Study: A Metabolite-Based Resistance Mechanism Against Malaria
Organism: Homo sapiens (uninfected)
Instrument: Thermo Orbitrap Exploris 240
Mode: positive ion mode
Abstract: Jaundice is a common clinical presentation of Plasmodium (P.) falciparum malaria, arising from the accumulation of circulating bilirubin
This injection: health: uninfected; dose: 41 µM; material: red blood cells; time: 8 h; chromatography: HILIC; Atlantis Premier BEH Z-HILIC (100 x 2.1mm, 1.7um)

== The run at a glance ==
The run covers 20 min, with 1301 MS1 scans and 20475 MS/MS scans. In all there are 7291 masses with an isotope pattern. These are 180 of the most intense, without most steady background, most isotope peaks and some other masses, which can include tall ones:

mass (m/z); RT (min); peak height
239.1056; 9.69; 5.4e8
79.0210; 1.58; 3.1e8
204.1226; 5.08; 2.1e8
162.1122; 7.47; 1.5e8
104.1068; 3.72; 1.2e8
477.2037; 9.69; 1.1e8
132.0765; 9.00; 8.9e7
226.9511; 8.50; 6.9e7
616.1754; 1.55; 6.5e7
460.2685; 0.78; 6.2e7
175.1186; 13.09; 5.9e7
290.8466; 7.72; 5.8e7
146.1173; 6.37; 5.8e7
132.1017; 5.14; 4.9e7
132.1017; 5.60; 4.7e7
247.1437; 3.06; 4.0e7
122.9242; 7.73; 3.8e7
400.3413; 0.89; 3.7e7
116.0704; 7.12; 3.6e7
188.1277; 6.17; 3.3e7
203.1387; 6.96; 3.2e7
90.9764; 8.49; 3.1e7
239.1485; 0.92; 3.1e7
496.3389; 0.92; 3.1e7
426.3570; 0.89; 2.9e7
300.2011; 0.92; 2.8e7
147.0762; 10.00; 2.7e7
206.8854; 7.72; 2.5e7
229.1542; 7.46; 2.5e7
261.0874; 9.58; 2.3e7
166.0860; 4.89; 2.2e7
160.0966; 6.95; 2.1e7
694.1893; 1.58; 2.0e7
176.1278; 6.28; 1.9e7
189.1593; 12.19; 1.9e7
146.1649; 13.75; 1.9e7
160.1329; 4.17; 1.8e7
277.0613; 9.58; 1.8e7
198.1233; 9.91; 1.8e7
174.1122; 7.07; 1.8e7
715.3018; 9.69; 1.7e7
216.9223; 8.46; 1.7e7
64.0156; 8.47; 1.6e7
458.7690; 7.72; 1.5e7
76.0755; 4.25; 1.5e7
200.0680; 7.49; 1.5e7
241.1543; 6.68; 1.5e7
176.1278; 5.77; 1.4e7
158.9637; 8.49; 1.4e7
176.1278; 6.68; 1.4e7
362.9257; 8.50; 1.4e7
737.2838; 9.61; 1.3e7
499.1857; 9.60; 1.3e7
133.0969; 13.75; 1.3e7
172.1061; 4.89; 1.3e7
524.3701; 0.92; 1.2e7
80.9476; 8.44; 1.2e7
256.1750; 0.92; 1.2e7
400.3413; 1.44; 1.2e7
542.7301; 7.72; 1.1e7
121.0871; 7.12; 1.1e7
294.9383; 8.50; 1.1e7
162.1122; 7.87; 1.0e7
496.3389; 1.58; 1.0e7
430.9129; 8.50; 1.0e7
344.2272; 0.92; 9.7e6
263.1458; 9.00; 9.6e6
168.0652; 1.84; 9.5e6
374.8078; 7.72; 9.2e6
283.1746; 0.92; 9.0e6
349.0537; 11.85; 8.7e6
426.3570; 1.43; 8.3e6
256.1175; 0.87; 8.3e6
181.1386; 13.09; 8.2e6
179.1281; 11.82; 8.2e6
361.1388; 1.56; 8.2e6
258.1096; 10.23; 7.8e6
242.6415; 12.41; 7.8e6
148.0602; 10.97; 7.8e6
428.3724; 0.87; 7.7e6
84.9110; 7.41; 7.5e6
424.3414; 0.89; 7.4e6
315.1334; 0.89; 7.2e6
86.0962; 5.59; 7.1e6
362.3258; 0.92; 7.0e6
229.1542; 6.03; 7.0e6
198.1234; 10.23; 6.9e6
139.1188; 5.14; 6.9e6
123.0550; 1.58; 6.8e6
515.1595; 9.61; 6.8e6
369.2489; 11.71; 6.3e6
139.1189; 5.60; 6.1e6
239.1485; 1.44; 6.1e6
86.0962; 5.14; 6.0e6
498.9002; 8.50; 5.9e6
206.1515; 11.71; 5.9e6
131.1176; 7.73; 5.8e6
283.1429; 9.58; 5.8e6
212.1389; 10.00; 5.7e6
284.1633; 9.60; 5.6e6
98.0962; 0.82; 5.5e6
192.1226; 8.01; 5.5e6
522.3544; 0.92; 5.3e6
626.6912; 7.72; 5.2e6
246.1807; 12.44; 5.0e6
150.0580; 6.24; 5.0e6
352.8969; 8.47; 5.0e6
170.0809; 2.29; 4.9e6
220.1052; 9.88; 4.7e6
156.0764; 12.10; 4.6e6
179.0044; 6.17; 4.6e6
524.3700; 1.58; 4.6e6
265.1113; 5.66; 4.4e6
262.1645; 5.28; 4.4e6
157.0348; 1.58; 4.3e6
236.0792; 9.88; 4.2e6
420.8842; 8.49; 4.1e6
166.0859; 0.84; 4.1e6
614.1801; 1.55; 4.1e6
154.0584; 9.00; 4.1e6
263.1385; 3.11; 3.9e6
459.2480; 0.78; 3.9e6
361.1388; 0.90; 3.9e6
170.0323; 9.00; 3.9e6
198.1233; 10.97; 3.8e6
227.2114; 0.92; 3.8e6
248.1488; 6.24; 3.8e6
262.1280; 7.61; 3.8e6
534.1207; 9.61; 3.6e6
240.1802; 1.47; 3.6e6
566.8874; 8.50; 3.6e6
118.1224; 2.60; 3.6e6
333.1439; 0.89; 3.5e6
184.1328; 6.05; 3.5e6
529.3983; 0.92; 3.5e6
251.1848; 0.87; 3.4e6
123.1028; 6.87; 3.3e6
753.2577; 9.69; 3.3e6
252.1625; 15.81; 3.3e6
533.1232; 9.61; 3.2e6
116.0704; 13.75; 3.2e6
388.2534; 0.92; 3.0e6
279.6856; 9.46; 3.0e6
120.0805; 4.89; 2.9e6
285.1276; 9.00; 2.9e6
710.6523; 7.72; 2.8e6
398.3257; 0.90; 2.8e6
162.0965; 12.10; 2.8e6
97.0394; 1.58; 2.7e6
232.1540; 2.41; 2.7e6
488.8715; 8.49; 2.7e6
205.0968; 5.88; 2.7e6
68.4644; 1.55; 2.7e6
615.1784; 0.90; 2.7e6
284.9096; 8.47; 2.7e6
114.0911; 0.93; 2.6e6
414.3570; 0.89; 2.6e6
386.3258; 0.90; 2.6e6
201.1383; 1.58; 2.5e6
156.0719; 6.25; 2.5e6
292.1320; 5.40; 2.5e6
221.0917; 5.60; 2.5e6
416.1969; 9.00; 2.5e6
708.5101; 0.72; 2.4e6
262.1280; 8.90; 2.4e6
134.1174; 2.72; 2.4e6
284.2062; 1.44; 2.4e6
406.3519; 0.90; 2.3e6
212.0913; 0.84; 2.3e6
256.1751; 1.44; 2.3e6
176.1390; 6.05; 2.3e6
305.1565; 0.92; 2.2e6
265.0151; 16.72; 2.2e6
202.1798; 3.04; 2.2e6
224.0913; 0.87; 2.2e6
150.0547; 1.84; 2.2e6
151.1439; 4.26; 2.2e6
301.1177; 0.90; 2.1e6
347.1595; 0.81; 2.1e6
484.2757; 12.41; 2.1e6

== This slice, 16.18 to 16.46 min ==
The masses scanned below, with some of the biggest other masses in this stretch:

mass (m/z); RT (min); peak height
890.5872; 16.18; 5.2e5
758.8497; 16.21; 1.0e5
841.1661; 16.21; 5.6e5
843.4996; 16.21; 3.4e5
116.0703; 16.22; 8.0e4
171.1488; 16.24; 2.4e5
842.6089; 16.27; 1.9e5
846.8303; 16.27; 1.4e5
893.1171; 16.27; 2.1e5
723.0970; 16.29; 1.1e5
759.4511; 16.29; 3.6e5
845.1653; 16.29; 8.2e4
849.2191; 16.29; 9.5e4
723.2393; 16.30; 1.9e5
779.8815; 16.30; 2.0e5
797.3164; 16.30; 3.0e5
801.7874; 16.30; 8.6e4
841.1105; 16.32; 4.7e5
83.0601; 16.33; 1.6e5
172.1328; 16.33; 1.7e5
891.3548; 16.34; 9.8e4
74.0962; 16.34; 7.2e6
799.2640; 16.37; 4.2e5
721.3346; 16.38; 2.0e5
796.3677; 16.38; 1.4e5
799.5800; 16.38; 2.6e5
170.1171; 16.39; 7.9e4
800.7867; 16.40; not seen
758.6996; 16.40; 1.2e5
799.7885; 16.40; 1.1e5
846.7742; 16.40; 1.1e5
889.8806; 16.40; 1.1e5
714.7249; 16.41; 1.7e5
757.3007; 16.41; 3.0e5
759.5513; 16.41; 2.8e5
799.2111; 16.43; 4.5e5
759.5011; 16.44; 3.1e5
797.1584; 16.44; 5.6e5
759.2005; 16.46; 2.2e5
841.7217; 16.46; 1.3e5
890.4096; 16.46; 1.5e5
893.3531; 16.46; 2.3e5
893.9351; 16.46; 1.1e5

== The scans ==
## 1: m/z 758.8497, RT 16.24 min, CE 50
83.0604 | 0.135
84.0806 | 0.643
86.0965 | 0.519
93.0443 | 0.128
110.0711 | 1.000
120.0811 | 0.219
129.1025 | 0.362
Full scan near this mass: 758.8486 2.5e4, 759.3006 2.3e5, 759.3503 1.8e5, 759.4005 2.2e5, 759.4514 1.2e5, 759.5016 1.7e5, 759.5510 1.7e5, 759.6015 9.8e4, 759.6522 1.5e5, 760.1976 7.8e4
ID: No confident formula. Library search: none. The spectrum may be mixed.

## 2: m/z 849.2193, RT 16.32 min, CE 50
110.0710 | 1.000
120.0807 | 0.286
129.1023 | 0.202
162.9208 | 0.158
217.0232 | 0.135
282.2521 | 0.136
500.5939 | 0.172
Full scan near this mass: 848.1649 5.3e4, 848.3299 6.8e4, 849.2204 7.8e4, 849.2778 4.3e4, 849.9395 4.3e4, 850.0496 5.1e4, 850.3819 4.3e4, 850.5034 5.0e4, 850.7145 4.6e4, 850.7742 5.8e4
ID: No confident formula. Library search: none. The spectrum may be mixed.

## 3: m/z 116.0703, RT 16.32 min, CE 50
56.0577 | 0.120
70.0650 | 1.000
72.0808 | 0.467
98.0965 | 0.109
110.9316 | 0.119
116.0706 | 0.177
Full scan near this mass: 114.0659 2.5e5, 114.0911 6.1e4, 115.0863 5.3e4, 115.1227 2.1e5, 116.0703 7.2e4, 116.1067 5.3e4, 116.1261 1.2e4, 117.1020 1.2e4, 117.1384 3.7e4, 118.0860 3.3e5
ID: Proline, O=C(O)C1CCCN1; C5H9NO2, [M+H]+. No standard was run. Confidence 0.93.
Candidates for C5H9NO2 [M+H]+, with the chance of each:
- Proline, O=C(O)C1CCCN1 0.93
- something else 0.07
Peaks:
- 70.0650 C4H8N+ pyrrolinium (proline/pyrrolidine immonium)
- 72.0808 C4H10N+
- 116.0706 C5H10NO2+ precursor

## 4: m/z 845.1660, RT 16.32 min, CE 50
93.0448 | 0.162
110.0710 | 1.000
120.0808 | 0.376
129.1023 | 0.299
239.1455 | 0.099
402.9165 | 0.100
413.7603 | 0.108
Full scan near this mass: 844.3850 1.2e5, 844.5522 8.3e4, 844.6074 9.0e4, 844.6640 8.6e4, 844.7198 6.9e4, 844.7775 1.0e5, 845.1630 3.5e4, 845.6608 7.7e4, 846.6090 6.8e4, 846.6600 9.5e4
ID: No confident formula. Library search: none. The spectrum may be mixed.

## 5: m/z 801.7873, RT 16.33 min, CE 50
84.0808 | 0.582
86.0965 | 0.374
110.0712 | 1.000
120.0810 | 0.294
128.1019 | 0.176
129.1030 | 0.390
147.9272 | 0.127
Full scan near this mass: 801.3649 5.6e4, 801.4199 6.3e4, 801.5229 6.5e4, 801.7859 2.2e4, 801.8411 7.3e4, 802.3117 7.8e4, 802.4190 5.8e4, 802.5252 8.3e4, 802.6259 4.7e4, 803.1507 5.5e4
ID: No confident formula. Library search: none. The spectrum may be mixed.

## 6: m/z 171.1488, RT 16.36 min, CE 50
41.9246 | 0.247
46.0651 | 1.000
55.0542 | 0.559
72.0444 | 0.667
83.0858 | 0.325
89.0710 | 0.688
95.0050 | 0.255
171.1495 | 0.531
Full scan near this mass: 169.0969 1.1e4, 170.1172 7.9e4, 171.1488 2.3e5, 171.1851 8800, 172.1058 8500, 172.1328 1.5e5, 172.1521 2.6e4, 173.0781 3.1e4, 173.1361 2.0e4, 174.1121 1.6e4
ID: 3-Cyclohexyl-1,1-dimethylurea, CN(C)C(=O)NC1CCCCC1; C9H18N2O, [M+H]+. No standard was run. Confidence 0.91.
Candidates for C9H18N2O [M+H]+, with the chance of each:
- 3-Cyclohexyl-1,1-dimethylurea, CN(C)C(=O)NC1CCCCC1 0.91
- something else 0.09
Peaks:
- 46.0651 C2H8N+
- 55.0542 C4H7+
- 72.0444 C3H6NO+
- 83.0858 C6H11+ from *C1CCCCC1
- 89.0710 C3H9N2O+
- 171.1495 C9H19N2O+ precursor

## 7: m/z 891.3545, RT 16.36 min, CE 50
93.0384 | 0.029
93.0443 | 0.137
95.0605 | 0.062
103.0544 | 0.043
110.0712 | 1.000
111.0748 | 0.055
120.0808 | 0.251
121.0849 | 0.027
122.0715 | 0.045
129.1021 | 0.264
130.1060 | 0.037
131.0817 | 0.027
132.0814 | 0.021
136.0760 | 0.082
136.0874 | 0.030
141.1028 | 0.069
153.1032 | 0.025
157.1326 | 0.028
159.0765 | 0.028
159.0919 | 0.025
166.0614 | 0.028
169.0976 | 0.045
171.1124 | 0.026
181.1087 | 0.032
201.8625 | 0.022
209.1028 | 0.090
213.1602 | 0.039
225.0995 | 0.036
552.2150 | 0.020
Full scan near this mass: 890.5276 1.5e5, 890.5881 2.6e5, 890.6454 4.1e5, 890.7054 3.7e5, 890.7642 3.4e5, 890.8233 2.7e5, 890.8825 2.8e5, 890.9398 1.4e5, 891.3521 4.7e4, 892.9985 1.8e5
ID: No confident formula. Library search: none. The spectrum may be mixed.

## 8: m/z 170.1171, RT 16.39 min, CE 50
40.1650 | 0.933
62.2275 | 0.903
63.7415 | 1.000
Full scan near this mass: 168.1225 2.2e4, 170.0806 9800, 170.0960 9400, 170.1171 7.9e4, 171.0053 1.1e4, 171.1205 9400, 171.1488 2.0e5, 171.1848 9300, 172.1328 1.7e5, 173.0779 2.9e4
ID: The ion is C9H16NO2+. This scan alone may not settle the call. Much of the strong signal is not assigned to this ion.

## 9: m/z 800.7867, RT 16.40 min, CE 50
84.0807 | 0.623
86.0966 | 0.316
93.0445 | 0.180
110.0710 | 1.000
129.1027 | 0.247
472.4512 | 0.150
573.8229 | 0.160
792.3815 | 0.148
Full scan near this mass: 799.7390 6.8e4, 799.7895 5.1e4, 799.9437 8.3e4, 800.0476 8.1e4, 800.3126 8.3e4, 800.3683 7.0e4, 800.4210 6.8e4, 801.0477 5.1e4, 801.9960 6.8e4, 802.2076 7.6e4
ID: No confident formula. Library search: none.

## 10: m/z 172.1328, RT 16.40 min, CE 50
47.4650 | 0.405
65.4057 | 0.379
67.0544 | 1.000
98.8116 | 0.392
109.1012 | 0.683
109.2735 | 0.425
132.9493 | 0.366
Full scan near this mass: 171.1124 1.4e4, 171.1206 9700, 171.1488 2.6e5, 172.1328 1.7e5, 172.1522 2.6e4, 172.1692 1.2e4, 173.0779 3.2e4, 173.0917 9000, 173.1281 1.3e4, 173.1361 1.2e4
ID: The ion is C9H18NO2+. Much of the strong signal is not assigned to this ion.

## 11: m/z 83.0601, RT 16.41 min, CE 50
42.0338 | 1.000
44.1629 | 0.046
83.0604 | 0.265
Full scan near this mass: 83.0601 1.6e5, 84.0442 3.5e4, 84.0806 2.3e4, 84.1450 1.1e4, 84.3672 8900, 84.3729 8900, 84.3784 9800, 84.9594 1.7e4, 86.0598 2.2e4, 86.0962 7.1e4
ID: The ion is C4H7N2+. This scan alone may not settle the call. Confidence 0.97.
Peaks:
- 42.0338 C2H4N+
- 83.0604 C4H7N2+ precursor

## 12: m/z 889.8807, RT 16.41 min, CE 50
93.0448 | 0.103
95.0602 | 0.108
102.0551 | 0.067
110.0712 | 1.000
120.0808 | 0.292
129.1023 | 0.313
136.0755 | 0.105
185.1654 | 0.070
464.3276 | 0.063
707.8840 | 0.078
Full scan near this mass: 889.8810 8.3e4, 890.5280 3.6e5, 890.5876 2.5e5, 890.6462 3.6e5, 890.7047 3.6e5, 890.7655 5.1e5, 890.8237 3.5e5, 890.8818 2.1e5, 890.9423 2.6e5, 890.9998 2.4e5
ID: No confident formula. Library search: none. The spectrum may be mixed.

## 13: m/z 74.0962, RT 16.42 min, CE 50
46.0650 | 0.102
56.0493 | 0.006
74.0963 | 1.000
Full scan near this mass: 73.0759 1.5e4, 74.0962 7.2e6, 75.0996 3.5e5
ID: The ion is C4H12N+. Possibly formed in the source. Confidence 1.00.
Peaks:
- 46.0650 C2H8N+
- 74.0963 C4H12N+ precursor

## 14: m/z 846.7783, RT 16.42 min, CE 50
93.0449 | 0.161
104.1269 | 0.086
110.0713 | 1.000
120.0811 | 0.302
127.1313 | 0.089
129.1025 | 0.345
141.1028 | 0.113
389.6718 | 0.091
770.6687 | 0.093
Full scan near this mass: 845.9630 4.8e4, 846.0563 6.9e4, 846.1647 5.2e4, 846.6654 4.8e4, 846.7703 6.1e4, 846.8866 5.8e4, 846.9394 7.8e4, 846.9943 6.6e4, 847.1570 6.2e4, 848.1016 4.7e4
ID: No confident formula. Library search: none. The spectrum may be mixed.

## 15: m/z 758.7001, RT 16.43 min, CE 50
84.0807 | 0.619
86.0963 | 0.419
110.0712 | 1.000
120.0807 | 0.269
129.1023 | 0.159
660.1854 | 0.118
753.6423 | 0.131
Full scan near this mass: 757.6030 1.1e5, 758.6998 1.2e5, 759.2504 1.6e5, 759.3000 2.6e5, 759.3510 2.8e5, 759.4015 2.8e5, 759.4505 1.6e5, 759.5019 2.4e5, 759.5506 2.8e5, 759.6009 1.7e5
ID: No confident formula. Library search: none. The spectrum may be mixed.

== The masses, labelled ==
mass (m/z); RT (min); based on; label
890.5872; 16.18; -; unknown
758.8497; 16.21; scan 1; unknown
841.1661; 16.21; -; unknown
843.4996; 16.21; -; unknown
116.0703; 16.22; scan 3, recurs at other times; Proline, C5H9NO2 [M+H]+ (perhaps background, or a peak's tail)
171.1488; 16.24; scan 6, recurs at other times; 3-Cyclohexyl-1,1-dimethylurea, C9H18N2O [M+H]+ (perhaps background, or a peak's tail)
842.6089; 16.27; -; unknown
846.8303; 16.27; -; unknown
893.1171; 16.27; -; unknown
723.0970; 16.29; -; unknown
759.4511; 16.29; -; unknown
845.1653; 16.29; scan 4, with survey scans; probably an isotope peak of 844.6587
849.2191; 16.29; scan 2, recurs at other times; unknown (perhaps background, or a peak's tail)
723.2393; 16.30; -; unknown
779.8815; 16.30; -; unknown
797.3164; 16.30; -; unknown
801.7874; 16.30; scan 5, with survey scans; probably an isotope peak of 799.7885
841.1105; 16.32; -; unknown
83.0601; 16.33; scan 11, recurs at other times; probably C4H7N2+ (perhaps background, or a peak's tail)
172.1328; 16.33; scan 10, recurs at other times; probably C9H18NO2+ (the spectrum may be mixed) (perhaps background, or a peak's tail)
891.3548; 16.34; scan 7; unknown
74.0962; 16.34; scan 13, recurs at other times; C4H12N+ (perhaps background, or a peak's tail)
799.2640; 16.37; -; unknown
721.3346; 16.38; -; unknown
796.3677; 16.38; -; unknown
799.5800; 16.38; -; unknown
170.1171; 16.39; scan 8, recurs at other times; probably C9H16NO2+ (the spectrum may be mixed) (perhaps background, or a peak's tail)
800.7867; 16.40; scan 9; unknown
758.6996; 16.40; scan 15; unknown
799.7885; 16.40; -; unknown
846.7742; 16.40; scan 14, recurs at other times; unknown (perhaps background, or a peak's tail)
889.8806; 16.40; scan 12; unknown
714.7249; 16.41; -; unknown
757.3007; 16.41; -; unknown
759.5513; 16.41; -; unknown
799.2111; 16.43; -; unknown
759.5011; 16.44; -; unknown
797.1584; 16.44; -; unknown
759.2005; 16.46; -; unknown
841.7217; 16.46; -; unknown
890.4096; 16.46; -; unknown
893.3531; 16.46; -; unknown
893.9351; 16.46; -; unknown